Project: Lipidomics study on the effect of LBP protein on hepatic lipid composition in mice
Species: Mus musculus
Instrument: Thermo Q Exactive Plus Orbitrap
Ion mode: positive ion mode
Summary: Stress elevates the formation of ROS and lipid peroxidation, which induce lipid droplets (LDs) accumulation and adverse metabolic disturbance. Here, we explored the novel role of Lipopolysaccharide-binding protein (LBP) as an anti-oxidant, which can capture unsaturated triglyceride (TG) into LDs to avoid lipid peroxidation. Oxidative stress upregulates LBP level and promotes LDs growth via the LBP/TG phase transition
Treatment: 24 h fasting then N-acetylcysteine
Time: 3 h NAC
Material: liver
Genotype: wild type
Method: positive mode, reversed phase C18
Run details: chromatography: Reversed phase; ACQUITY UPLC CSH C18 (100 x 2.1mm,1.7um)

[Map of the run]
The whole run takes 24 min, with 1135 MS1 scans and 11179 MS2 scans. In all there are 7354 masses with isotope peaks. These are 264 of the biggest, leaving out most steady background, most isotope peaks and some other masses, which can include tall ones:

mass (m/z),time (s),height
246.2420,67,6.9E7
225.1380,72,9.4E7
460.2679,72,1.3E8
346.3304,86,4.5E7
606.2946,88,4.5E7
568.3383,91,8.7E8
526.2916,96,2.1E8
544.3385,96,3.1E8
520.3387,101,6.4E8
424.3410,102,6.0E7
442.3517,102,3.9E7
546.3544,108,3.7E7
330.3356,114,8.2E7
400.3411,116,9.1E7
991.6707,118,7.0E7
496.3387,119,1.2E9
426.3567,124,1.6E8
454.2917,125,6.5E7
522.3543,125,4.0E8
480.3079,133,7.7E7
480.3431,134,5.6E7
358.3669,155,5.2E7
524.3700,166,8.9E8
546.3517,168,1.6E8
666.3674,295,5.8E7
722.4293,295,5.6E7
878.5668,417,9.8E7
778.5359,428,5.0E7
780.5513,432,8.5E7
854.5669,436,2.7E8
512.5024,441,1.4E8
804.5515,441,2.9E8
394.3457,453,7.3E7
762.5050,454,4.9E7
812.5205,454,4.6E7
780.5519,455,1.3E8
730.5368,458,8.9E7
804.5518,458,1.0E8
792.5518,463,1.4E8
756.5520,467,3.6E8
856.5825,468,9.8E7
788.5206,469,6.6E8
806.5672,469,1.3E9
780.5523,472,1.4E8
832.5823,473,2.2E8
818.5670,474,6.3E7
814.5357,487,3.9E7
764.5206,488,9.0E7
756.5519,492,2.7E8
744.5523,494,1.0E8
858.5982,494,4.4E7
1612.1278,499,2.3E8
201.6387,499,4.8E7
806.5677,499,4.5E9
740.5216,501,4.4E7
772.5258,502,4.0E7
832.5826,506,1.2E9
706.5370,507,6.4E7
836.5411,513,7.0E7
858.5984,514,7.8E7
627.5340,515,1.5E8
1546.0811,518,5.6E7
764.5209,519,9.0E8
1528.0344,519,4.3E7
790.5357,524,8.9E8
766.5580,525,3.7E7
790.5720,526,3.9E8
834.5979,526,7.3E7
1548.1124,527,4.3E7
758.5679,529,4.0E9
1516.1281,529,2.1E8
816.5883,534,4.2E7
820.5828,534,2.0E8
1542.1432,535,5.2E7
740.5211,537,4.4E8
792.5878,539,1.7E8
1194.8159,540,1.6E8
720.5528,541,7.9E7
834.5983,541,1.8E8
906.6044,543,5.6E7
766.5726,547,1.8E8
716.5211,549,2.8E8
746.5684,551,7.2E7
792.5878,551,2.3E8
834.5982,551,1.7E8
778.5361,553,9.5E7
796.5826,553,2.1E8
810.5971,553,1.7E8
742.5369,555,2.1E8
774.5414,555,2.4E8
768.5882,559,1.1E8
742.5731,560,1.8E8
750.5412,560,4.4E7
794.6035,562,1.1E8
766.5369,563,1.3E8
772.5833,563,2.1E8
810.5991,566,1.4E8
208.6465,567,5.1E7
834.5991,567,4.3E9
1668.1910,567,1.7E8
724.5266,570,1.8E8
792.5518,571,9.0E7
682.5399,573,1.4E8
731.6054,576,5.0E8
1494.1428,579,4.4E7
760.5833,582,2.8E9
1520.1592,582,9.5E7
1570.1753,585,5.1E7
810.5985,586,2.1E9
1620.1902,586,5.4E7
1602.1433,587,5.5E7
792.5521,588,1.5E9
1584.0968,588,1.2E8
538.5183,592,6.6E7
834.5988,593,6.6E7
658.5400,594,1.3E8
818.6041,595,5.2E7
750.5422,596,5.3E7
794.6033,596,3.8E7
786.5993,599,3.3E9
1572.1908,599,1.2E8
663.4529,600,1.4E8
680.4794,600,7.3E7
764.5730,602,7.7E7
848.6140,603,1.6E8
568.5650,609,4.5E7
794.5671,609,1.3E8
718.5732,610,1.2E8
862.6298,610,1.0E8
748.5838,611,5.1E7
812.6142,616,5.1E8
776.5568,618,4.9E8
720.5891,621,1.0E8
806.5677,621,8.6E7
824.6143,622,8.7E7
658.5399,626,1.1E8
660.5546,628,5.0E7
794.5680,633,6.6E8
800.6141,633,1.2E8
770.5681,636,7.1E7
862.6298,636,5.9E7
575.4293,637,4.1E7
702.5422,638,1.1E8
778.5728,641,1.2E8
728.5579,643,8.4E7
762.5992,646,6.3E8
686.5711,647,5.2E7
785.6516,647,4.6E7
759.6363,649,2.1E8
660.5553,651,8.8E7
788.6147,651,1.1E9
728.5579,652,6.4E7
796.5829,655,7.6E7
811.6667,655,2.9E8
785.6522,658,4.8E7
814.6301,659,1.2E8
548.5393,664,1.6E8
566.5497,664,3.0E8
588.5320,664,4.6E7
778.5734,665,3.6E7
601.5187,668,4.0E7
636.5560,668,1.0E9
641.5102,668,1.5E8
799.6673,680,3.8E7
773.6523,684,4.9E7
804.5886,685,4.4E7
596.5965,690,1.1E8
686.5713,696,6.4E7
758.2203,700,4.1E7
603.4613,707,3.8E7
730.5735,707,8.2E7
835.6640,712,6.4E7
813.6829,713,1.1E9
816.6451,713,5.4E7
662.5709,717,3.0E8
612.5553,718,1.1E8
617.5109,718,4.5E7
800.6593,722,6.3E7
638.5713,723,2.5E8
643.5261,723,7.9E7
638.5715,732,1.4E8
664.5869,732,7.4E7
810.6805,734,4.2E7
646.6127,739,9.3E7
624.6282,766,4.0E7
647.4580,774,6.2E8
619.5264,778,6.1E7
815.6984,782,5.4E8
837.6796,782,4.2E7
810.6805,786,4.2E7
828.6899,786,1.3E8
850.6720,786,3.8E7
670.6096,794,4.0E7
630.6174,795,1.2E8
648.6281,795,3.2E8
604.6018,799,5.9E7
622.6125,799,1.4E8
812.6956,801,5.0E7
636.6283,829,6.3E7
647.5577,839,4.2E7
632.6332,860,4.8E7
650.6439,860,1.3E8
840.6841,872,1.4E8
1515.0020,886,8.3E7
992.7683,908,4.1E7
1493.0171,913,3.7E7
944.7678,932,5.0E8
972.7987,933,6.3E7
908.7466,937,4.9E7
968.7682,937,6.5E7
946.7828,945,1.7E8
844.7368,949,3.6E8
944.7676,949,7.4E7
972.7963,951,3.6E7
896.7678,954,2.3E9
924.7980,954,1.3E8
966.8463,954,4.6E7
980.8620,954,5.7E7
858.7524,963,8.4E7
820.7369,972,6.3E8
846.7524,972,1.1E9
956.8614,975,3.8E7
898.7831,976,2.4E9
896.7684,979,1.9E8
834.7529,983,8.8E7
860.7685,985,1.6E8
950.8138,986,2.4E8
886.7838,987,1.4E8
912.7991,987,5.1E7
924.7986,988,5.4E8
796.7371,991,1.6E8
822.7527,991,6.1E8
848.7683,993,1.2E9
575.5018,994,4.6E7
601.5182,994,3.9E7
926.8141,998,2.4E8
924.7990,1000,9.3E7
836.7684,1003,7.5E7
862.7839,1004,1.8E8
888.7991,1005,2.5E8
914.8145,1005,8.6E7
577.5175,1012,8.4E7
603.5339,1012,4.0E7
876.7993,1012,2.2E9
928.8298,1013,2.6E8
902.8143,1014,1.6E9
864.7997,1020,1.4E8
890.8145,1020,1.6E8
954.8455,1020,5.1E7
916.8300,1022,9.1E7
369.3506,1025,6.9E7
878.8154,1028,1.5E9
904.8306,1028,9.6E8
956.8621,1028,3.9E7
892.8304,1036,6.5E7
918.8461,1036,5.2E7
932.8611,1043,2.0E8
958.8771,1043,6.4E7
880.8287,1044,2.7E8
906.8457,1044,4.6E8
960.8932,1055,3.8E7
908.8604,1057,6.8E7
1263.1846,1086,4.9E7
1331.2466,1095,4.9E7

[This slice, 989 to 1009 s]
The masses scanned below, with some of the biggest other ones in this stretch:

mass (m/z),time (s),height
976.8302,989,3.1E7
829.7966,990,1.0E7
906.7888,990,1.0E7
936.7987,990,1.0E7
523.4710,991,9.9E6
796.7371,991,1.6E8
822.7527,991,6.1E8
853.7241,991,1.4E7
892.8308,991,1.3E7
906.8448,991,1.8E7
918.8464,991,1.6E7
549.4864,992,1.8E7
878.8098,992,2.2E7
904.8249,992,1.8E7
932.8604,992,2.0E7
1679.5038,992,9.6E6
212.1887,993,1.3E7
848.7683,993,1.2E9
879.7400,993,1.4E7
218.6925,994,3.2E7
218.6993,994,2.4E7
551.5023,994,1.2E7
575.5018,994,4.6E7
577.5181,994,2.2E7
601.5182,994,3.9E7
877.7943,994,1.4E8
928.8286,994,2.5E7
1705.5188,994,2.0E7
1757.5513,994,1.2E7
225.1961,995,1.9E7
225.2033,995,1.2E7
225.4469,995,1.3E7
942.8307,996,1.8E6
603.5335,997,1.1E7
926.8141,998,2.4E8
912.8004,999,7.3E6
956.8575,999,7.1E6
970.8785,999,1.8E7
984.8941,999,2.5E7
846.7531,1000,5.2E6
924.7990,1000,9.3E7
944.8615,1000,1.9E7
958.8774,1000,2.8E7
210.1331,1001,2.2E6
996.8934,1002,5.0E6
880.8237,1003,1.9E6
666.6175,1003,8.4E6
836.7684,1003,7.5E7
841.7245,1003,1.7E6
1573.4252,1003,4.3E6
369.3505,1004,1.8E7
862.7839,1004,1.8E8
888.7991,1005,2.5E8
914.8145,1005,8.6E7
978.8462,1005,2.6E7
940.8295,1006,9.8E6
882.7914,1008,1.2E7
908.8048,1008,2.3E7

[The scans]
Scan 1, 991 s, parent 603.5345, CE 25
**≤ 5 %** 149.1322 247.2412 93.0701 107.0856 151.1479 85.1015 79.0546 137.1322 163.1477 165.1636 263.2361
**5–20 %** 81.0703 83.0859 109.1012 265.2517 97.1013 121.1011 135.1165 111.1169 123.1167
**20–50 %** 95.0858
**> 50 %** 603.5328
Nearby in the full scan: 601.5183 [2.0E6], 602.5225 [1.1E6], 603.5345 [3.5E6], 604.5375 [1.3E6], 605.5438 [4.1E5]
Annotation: The ion is C39H71O4+. Estimated probability 1.00. Class: Glycerolipids.
Peak formulas, by exact mass: 79.0546: C6H7+; 81.0703: C6H9+; 83.0859: C6H11+; 85.1015: C6H13+; 93.0701: C7H9+; 95.0858: C7H11+; 97.1013: C7H13+; 107.0856: C8H11+; 109.1012: C8H13+; 111.1169: C8H15+; 121.1011: C9H13+; 123.1167: C9H15+; 135.1165: C10H15+; 137.1322: C10H17+; 149.1322: C11H17+; 151.1479: C11H19+; 163.1477: C12H19+; 165.1636: C12H21+; 603.5328: C39H71O4+ (precursor)

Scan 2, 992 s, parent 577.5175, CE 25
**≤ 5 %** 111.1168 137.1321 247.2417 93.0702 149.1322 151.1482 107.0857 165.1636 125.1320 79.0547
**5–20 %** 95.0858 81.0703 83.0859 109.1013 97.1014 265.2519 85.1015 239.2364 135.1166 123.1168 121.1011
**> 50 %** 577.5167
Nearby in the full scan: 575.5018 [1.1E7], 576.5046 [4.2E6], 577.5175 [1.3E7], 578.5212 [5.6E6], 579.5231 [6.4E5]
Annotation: The ion is C37H69O4+. Estimated probability 1.00. Class: Glycerolipids.
Peak formulas, by exact mass: 79.0547: C6H7+; 81.0703: C6H9+; 83.0859: C6H11+; 85.1015: C6H13+; 93.0702: C7H9+; 95.0858: C7H11+; 97.1014: C7H13+; 107.0857: C8H11+; 109.1013: C8H13+; 111.1168: C8H15+; 121.1011: C9H13+; 123.1168: C9H15+; 125.1320: C9H17+; 135.1166: C10H15+; 137.1321: C10H17+; 149.1322: C11H17+; 151.1482: C11H19+; 165.1636: C12H21+; 239.2364: C16H31O+; 247.2417: C18H31+; 265.2519: C18H33O+; 577.5167: C37H69O4+ (precursor)

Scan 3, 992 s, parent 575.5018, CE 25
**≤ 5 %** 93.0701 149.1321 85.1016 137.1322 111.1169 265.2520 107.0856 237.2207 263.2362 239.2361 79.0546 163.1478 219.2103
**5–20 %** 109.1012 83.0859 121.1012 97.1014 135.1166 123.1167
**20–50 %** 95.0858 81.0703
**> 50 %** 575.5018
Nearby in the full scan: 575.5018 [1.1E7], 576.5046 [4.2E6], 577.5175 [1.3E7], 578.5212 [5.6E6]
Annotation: The ion is C37H67O4+. Estimated probability 1.00. Class: Glycerolipids.
Peak formulas, by exact mass: 79.0546: C6H7+; 81.0703: C6H9+; 83.0859: C6H11+; 85.1016: C6H13+; 93.0701: C7H9+; 95.0858: C7H11+; 97.1014: C7H13+; 107.0856: C8H11+; 109.1012: C8H13+; 111.1169: C8H15+; 121.1012: C9H13+; 123.1167: C9H15+; 135.1166: C10H15+; 137.1322: C10H17+; 149.1321: C11H17+; 163.1478: C12H19+; 219.2103: C16H27+; 237.2207: C16H29O+; 263.2362: C18H31O+; 265.2520: C18H33O+; 575.5018: C37H67O4+ (precursor)

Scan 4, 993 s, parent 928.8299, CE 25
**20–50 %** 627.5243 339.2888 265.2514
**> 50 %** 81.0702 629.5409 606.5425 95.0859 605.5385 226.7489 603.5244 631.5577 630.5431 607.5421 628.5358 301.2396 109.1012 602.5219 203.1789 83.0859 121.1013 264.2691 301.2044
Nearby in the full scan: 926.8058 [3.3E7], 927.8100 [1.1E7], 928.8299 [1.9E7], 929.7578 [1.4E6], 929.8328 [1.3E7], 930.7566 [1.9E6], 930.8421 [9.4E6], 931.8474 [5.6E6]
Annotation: The ion is C59H110NO6+. Estimated probability 0.98. Class: Glycerolipids.
Peak formulas, by exact mass: 81.0702: C6H9+; 83.0859: C6H11+; 95.0859: C7H11+; 109.1012: C8H13+; 121.1013: C9H13+; 203.1789: C15H23+; 264.2691: C18H34N+; 301.2044: C19H27NO2+•; 301.2396: C20H31NO+•; 339.2888: C21H39O3+; 603.5244: C38H69NO4+•; 605.5385: C38H71NO4+•; 627.5243: C40H69NO4+•; 629.5409: C40H71NO4+•

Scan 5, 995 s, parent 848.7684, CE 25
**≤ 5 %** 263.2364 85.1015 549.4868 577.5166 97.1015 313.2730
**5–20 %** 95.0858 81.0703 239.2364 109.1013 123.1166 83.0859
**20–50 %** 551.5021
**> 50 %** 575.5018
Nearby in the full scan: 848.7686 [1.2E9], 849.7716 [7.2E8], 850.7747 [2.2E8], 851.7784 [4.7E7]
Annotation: triacylglycerol; TG 50:2; C53H98O6; [M+NH4]+.
Peak formulas, by exact mass: 81.0703: C6H9+; 83.0859: C6H11+; 85.1015: C6H13+; 95.0858: C7H11+; 109.1013: C8H13+; 123.1166: C9H15+; 239.2364: C16H31O+; 263.2364: C18H31O+; 549.4868: C35H65O4+; 551.5021: C35H67O4+; 575.5018: C37H67O4+

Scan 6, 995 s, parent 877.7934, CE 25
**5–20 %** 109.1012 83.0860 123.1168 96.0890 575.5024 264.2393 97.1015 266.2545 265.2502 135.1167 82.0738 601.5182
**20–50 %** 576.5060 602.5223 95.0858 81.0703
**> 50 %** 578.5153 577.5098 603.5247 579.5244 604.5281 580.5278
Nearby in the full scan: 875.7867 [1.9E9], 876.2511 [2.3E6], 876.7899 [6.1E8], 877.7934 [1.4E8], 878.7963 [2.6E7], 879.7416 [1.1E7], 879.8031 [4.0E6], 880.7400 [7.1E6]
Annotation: The ion is C54H105N2O6+. Another ion of the same compound would help confirm this. Estimated probability 0.94.
Peak formulas, by exact mass: 81.0703: C6H9+; 83.0860: C6H11+; 95.0858: C7H11+; 97.1015: C7H13+; 109.1012: C8H13+; 123.1168: C9H15+; 135.1167: C10H15+; 577.5098: C36H67NO4+•; 578.5153: C36H68NO4+; 601.5182: C34H69N2O6+; 603.5247: C38H69NO4+•

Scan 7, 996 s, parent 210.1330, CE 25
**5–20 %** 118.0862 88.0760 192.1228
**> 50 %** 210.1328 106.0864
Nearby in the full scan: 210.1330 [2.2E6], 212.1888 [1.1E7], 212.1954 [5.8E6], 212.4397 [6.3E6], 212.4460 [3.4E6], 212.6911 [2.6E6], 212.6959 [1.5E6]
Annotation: [M+H]+ of C8H19NO5; a weak lead is bis-tris, OCCN(CCO)C(CO)(CO)CO or something close to it. Estimated probability 0.66. Class: Organonitrogen compounds.
Possible structures for C8H19NO5 [M+H]+ (probability): 0.33 bis-tris, OCCN(CCO)C(CO)(CO)CO; 0.67 not listed
Peak formulas, by exact mass: 88.0760: C4H10NO+; 106.0864: C4H12NO2+; 118.0862: C5H12NO2+ (C3H8O3 lost); 192.1228: C8H18NO4+ (H2O lost); 210.1328: C8H20NO5+ (precursor)

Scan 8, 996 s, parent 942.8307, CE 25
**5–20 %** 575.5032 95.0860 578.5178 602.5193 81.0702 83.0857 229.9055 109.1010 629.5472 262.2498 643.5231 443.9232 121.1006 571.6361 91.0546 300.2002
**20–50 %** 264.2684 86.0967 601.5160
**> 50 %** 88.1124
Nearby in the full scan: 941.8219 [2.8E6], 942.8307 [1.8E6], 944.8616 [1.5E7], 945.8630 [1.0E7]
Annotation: Fragments with one fitting formula: 109.1010 C8H13+, 95.0860 C7H11+, 91.0546 C7H7+, 88.1124 C5H14N+, 86.0967 C5H12N+, 83.0857 C6H11+, 81.0702 C6H9+. No confident formula. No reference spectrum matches.

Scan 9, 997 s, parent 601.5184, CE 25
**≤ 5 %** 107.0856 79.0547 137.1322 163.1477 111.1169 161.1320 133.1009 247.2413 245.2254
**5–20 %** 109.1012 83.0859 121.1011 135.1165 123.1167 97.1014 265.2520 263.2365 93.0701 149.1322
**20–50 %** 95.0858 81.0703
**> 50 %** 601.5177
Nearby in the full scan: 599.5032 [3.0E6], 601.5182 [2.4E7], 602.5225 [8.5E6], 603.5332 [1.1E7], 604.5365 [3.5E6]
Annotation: The ion is C39H69O4+. Estimated probability 1.00. Class: Glycerolipids.
Peak formulas, by exact mass: 79.0547: C6H7+; 81.0703: C6H9+; 83.0859: C6H11+; 93.0701: C7H9+; 95.0858: C7H11+; 97.1014: C7H13+; 107.0856: C8H11+; 109.1012: C8H13+; 111.1169: C8H15+; 121.1011: C9H13+; 123.1167: C9H15+; 133.1009: C10H13+; 135.1165: C10H15+; 137.1322: C10H17+; 149.1322: C11H17+; 161.1320: C12H17+; 163.1477: C12H19+; 247.2413: C18H31+; 263.2365: C18H31O+; 265.2520: C18H33O+; 601.5177: C39H69O4+ (precursor)

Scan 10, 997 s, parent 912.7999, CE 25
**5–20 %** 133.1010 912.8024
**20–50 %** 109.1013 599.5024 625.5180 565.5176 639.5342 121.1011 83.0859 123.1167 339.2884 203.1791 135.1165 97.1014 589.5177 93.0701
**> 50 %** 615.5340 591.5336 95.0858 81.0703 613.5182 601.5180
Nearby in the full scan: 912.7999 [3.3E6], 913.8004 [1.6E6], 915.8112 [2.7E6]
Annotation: Level 3: TG 55:5 | C58H102O6 | [M+NH4]+. Only the total of carbons and double bonds is known.
Peak formulas, by exact mass: 81.0703: C6H9+; 83.0859: C6H11+; 93.0701: C7H9+; 95.0858: C7H11+; 97.1014: C7H13+; 109.1013: C8H13+; 121.1011: C9H13+; 123.1167: C9H15+; 133.1010: C10H13+; 135.1165: C10H15+; 203.1791: C15H23+; 339.2884: C21H39O3+; 565.5176: C36H69O4+; 589.5177: C38H69O4+; 591.5336: C38H71O4+; 599.5024: C39H67O4+; 601.5180: C39H69O4+; 613.5182: C40H69O4+; 615.5340: C40H71O4+; 625.5180: C41H69O4+; 639.5342: C42H71O4+; 912.8024: C58H106NO6+ (precursor)

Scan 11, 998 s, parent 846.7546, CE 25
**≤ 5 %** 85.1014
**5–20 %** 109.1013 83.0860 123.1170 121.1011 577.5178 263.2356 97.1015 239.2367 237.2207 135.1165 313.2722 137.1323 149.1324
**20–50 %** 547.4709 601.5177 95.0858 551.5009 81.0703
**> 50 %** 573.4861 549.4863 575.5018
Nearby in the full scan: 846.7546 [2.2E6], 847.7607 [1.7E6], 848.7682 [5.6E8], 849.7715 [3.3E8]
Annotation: Level 3: TG 50:3 | C53H96O6 | [M+NH4]+.
Peak formulas, by exact mass: 81.0703: C6H9+; 83.0860: C6H11+; 85.1014: C6H13+; 95.0858: C7H11+; 97.1015: C7H13+; 109.1013: C8H13+; 121.1011: C9H13+; 123.1170: C9H15+; 135.1165: C10H15+; 137.1323: C10H17+; 149.1324: C11H17+; 237.2207: C16H29O+; 239.2367: C16H31O+; 547.4709: C35H63O4+; 549.4863: C35H65O4+; 573.4861: C37H65O4+; 575.5018: C37H67O4+; 577.5178: C37H69O4+; 601.5177: C39H69O4+

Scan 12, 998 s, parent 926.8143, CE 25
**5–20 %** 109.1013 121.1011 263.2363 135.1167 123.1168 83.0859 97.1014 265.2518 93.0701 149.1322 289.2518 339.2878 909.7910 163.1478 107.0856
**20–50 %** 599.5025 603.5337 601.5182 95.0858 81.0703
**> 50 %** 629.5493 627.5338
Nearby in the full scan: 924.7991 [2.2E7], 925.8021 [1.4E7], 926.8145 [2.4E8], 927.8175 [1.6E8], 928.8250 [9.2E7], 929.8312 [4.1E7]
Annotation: Lipid: TG 56:5 (C59H104O6, [M+NH4]+).
Peak formulas, by exact mass: 81.0703: C6H9+; 83.0859: C6H11+; 93.0701: C7H9+; 95.0858: C7H11+; 97.1014: C7H13+; 107.0856: C8H11+; 109.1013: C8H13+; 121.1011: C9H13+; 123.1168: C9H15+; 135.1167: C10H15+; 149.1322: C11H17+; 163.1478: C12H19+; 263.2363: C18H31O+; 599.5025: C39H67O4+; 601.5182: C39H69O4+; 603.5337: C39H71O4+; 627.5338: C41H71O4+; 629.5493: C41H73O4+; 909.7910: C59H105O6+ (NH3 lost)

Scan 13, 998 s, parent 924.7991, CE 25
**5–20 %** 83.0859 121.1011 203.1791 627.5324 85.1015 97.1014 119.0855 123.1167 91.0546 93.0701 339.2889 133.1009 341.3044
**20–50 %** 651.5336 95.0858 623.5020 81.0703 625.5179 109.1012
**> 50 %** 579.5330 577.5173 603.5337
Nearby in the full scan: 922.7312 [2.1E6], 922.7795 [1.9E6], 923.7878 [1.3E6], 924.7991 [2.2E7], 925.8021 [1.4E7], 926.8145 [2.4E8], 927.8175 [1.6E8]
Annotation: [M+NH4]+ of TG 56:6, C59H102O6 (rule-based lipid annotation). Only the total of carbons and double bonds is known.
Peak formulas, by exact mass: 81.0703: C6H9+; 83.0859: C6H11+; 85.1015: C6H13+; 91.0546: C7H7+; 93.0701: C7H9+; 95.0858: C7H11+; 97.1014: C7H13+; 109.1012: C8H13+; 119.0855: C9H11+; 121.1011: C9H13+; 123.1167: C9H15+; 133.1009: C10H13+; 203.1791: C15H23+; 339.2889: C21H39O3+; 341.3044: C21H41O3+; 603.5337: C39H71O4+; 623.5020: C41H67O4+; 625.5179: C41H69O4+; 651.5336: C43H71O4+

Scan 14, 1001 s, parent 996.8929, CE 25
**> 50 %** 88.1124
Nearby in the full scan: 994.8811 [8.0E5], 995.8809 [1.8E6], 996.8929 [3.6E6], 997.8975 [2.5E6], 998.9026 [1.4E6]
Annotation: Tentative composition C64H118NO6+. Estimated probability 0.82.

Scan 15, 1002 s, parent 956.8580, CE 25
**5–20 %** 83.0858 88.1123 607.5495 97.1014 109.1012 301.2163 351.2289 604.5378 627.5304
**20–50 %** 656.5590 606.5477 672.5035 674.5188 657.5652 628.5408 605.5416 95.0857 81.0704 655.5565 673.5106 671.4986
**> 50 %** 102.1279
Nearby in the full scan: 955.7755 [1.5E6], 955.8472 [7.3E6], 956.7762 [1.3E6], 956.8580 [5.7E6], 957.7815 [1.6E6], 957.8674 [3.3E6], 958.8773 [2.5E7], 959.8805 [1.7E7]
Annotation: Tentative composition C61H112NO6+. What was isolated is the M+2 isotope of that ion. Estimated probability 0.67.

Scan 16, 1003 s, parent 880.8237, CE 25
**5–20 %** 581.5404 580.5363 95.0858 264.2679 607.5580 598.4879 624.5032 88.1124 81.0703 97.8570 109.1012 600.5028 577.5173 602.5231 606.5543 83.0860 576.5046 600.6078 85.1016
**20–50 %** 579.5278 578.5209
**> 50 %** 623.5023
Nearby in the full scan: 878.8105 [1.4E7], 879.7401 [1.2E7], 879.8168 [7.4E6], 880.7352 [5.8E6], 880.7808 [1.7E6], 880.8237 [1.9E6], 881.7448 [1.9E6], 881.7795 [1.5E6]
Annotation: Tentative composition C55H108NO6+. What was isolated is the M+2 isotope of that ion. The spectrum may be mixed.

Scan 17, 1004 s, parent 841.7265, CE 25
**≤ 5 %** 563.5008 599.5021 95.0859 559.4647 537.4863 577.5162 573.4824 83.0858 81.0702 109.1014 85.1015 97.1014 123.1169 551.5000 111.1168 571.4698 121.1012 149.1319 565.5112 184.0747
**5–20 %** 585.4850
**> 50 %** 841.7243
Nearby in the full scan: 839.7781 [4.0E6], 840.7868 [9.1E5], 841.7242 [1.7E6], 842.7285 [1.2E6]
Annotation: C52H98NaO6+; most likely C52H98O6 as [M+Na]+. No structure assigned. Estimated probability 0.90. Class: Glycerolipids.
Peak formulas, by exact mass: 81.0702: C6H9+; 83.0858: C6H11+; 85.1015: C6H13+; 95.0859: C7H11+; 97.1014: C7H13+; 109.1014: C8H13+; 111.1168: C8H15+; 121.1012: C9H13+; 123.1169: C9H15+; 149.1319: C11H17+; 551.5000: C33H68NaO4+; 563.5008: C34H68NaO4+; 571.4698: C35H64NaO4+; 577.5162: C35H70NaO4+; 585.4850: C36H66NaO4+; 599.5021: C37H68NaO4+; 841.7243: C52H98NaO6+ (precursor)

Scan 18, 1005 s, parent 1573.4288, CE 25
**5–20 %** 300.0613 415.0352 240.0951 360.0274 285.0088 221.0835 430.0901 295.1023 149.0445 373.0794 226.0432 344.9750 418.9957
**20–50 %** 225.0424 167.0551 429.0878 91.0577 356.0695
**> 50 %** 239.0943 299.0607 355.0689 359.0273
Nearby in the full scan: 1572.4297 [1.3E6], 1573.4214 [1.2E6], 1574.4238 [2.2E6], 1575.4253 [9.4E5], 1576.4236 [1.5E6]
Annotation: Likely siloxane background ion. Estimated probability 0.95.

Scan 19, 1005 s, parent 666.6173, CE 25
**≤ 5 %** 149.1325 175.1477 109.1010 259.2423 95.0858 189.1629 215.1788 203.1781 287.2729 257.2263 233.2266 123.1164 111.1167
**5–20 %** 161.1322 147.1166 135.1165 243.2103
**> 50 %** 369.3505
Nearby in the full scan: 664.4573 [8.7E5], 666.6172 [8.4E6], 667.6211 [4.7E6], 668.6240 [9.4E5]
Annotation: Lipid: CE 18:2 (C45H76O2, [M+NH4]+). The chain is known only by its carbons and double bonds.
Peak formulas, by exact mass: 95.0858: C7H11+; 109.1010: C8H13+; 135.1165: C10H15+; 147.1166: C11H15+; 149.1325: C11H17+; 161.1322: C12H17+; 175.1477: C13H19+; 215.1788: C16H23+; 243.2103: C18H27+; 259.2423: C19H31+

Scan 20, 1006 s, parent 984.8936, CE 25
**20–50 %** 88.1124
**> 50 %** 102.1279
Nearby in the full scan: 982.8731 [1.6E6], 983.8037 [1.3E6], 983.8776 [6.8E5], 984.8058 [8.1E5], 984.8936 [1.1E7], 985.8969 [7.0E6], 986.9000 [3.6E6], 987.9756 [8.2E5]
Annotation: Tentative composition C63H118NO6+. Estimated probability 0.86.

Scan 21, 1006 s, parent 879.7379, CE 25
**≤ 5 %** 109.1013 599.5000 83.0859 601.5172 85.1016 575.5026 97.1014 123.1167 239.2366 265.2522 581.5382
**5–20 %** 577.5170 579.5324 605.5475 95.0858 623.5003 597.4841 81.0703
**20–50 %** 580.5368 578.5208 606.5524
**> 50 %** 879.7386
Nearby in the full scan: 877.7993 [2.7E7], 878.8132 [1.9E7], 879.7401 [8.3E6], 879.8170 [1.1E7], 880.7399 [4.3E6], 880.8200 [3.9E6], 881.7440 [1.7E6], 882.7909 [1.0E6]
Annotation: The ion is C55H100NaO6+. Estimated probability 0.95. Class: Glycerolipids. A better scan would help confirm this. The spectrum may be mixed.
Peak formulas, by exact mass: 81.0703: C6H9+; 83.0859: C6H11+; 85.1016: C6H13+; 95.0858: C7H11+; 97.1014: C7H13+; 109.1013: C8H13+; 123.1167: C9H15+; 239.2366: C16H31O+; 265.2522: C18H33O+; 577.5170: C35H70NaO4+; 579.5324: C35H72NaO4+; 597.4841: C37H66NaO4+; 599.5000: C37H68NaO4+; 601.5172: C37H70NaO4+; 605.5475: C37H74NaO4+; 623.5003: C39H68NaO4+; 879.7386: C55H100NaO6+ (precursor)

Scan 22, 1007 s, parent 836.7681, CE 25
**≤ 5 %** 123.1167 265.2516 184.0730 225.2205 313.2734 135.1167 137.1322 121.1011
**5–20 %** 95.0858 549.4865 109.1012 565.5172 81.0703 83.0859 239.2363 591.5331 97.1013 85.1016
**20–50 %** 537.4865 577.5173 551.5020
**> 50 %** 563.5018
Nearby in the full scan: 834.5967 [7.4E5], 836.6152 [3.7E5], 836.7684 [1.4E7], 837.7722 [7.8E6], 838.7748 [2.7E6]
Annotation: Elutes with scan 17, and together they fit one molecule, C52H98O6, as [M+Na]+ there and [M+NH4]+ here. [M+NH4]+ of TG 49:1, C52H98O6 (rule-based lipid annotation). Sum composition; the individual chains are not resolved.
Peak formulas, by exact mass: 81.0703: C6H9+; 83.0859: C6H11+; 85.1016: C6H13+; 95.0858: C7H11+; 97.1013: C7H13+; 109.1012: C8H13+; 123.1167: C9H15+; 239.2363: C16H31O+; 537.4865: C34H65O4+; 549.4865: C35H65O4+; 551.5020: C35H67O4+; 563.5018: C36H67O4+; 591.5331: C38H71O4+

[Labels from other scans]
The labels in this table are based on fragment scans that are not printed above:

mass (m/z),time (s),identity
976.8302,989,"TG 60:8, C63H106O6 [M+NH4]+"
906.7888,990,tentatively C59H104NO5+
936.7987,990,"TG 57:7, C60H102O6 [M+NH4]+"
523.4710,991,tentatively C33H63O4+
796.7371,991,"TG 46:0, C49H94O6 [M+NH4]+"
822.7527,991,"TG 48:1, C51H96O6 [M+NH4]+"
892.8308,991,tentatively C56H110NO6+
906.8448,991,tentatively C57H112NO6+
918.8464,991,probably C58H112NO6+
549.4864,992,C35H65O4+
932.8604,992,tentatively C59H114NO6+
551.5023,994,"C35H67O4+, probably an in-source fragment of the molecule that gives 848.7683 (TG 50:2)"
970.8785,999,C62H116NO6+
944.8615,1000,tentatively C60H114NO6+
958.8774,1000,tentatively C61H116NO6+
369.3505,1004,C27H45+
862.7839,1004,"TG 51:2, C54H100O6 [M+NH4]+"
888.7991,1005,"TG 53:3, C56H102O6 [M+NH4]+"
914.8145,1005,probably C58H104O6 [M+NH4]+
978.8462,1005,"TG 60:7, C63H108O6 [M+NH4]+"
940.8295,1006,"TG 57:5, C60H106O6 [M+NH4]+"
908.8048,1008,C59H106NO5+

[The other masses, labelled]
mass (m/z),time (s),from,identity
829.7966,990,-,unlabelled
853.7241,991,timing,probably [M+Na]+ of the molecule that gives 848.7683 (TG 50:2)
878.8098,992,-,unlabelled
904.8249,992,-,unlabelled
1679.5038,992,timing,probably [2M+NH4]+ of the molecule that gives 848.7683 (TG 50:2)
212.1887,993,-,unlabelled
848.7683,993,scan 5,"TG 50:2, C53H98O6 [M+NH4]+"
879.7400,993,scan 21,probably C55H100NaO6+ (the spectrum may be mixed)
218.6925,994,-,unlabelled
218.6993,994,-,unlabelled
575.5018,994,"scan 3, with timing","C37H67O4+, probably an in-source fragment of the molecule that gives 848.7683 (TG 50:2)"
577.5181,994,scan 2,C37H69O4+
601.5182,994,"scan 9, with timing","C39H69O4+, probably an in-source fragment of the molecule that gives 926.8141 (TG 56:5)"
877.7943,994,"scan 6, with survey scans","probably an isotope peak of 874.7839, and not the ion that its scan alone suggests"
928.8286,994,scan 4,C59H110NO6+
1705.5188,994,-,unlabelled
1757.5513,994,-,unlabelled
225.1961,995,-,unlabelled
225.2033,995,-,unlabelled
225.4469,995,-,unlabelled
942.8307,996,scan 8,unlabelled
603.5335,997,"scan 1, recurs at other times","C39H71O4+ (perhaps background, or a peak's tail)"
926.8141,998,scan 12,"TG 56:5, C59H104O6 [M+NH4]+"
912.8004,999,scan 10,"TG 55:5, C58H102O6 [M+NH4]+"
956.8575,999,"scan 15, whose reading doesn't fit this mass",unlabelled
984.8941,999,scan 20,tentatively C63H118NO6+
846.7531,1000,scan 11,"TG 50:3, C53H96O6 [M+NH4]+"
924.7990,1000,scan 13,"TG 56:6, C59H102O6 [M+NH4]+"
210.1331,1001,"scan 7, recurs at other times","tentatively bis-tris or an isomer, C8H19NO5 [M+H]+, usually a lab contaminant (perhaps background, or a peak's tail)"
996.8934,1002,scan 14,tentatively C64H118NO6+
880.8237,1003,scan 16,perhaps an isotope peak of C55H108NO6+
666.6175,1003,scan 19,"CE 18:2, C45H76O2 [M+NH4]+"
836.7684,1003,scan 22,"TG 49:1, C52H98O6 [M+NH4]+"
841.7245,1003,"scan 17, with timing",probably [M+Na]+ of the molecule that gives 836.7684 (TG 49:1)
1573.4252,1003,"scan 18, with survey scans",probably an isotope peak of 1572.4247
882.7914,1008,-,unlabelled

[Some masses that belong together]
- At 993 s, 5 masses probably come from one molecule, TG 50:2 (C53H98O6): 848.7683 [M+NH4]+, 853.7241 [M+Na]+, 1679.5038 [2M+NH4]+, 551.5023 fragment and 575.5018 fragment.
- At 998 s, 2 masses probably come from one molecule, TG 56:5 (C59H104O6): 926.8141 [M+NH4]+ and 601.5182 fragment.
- At 1003 s, 2 masses probably come from one molecule, TG 49:1 (C52H98O6): 836.7684 [M+NH4]+ and 841.7245 [M+Na]+.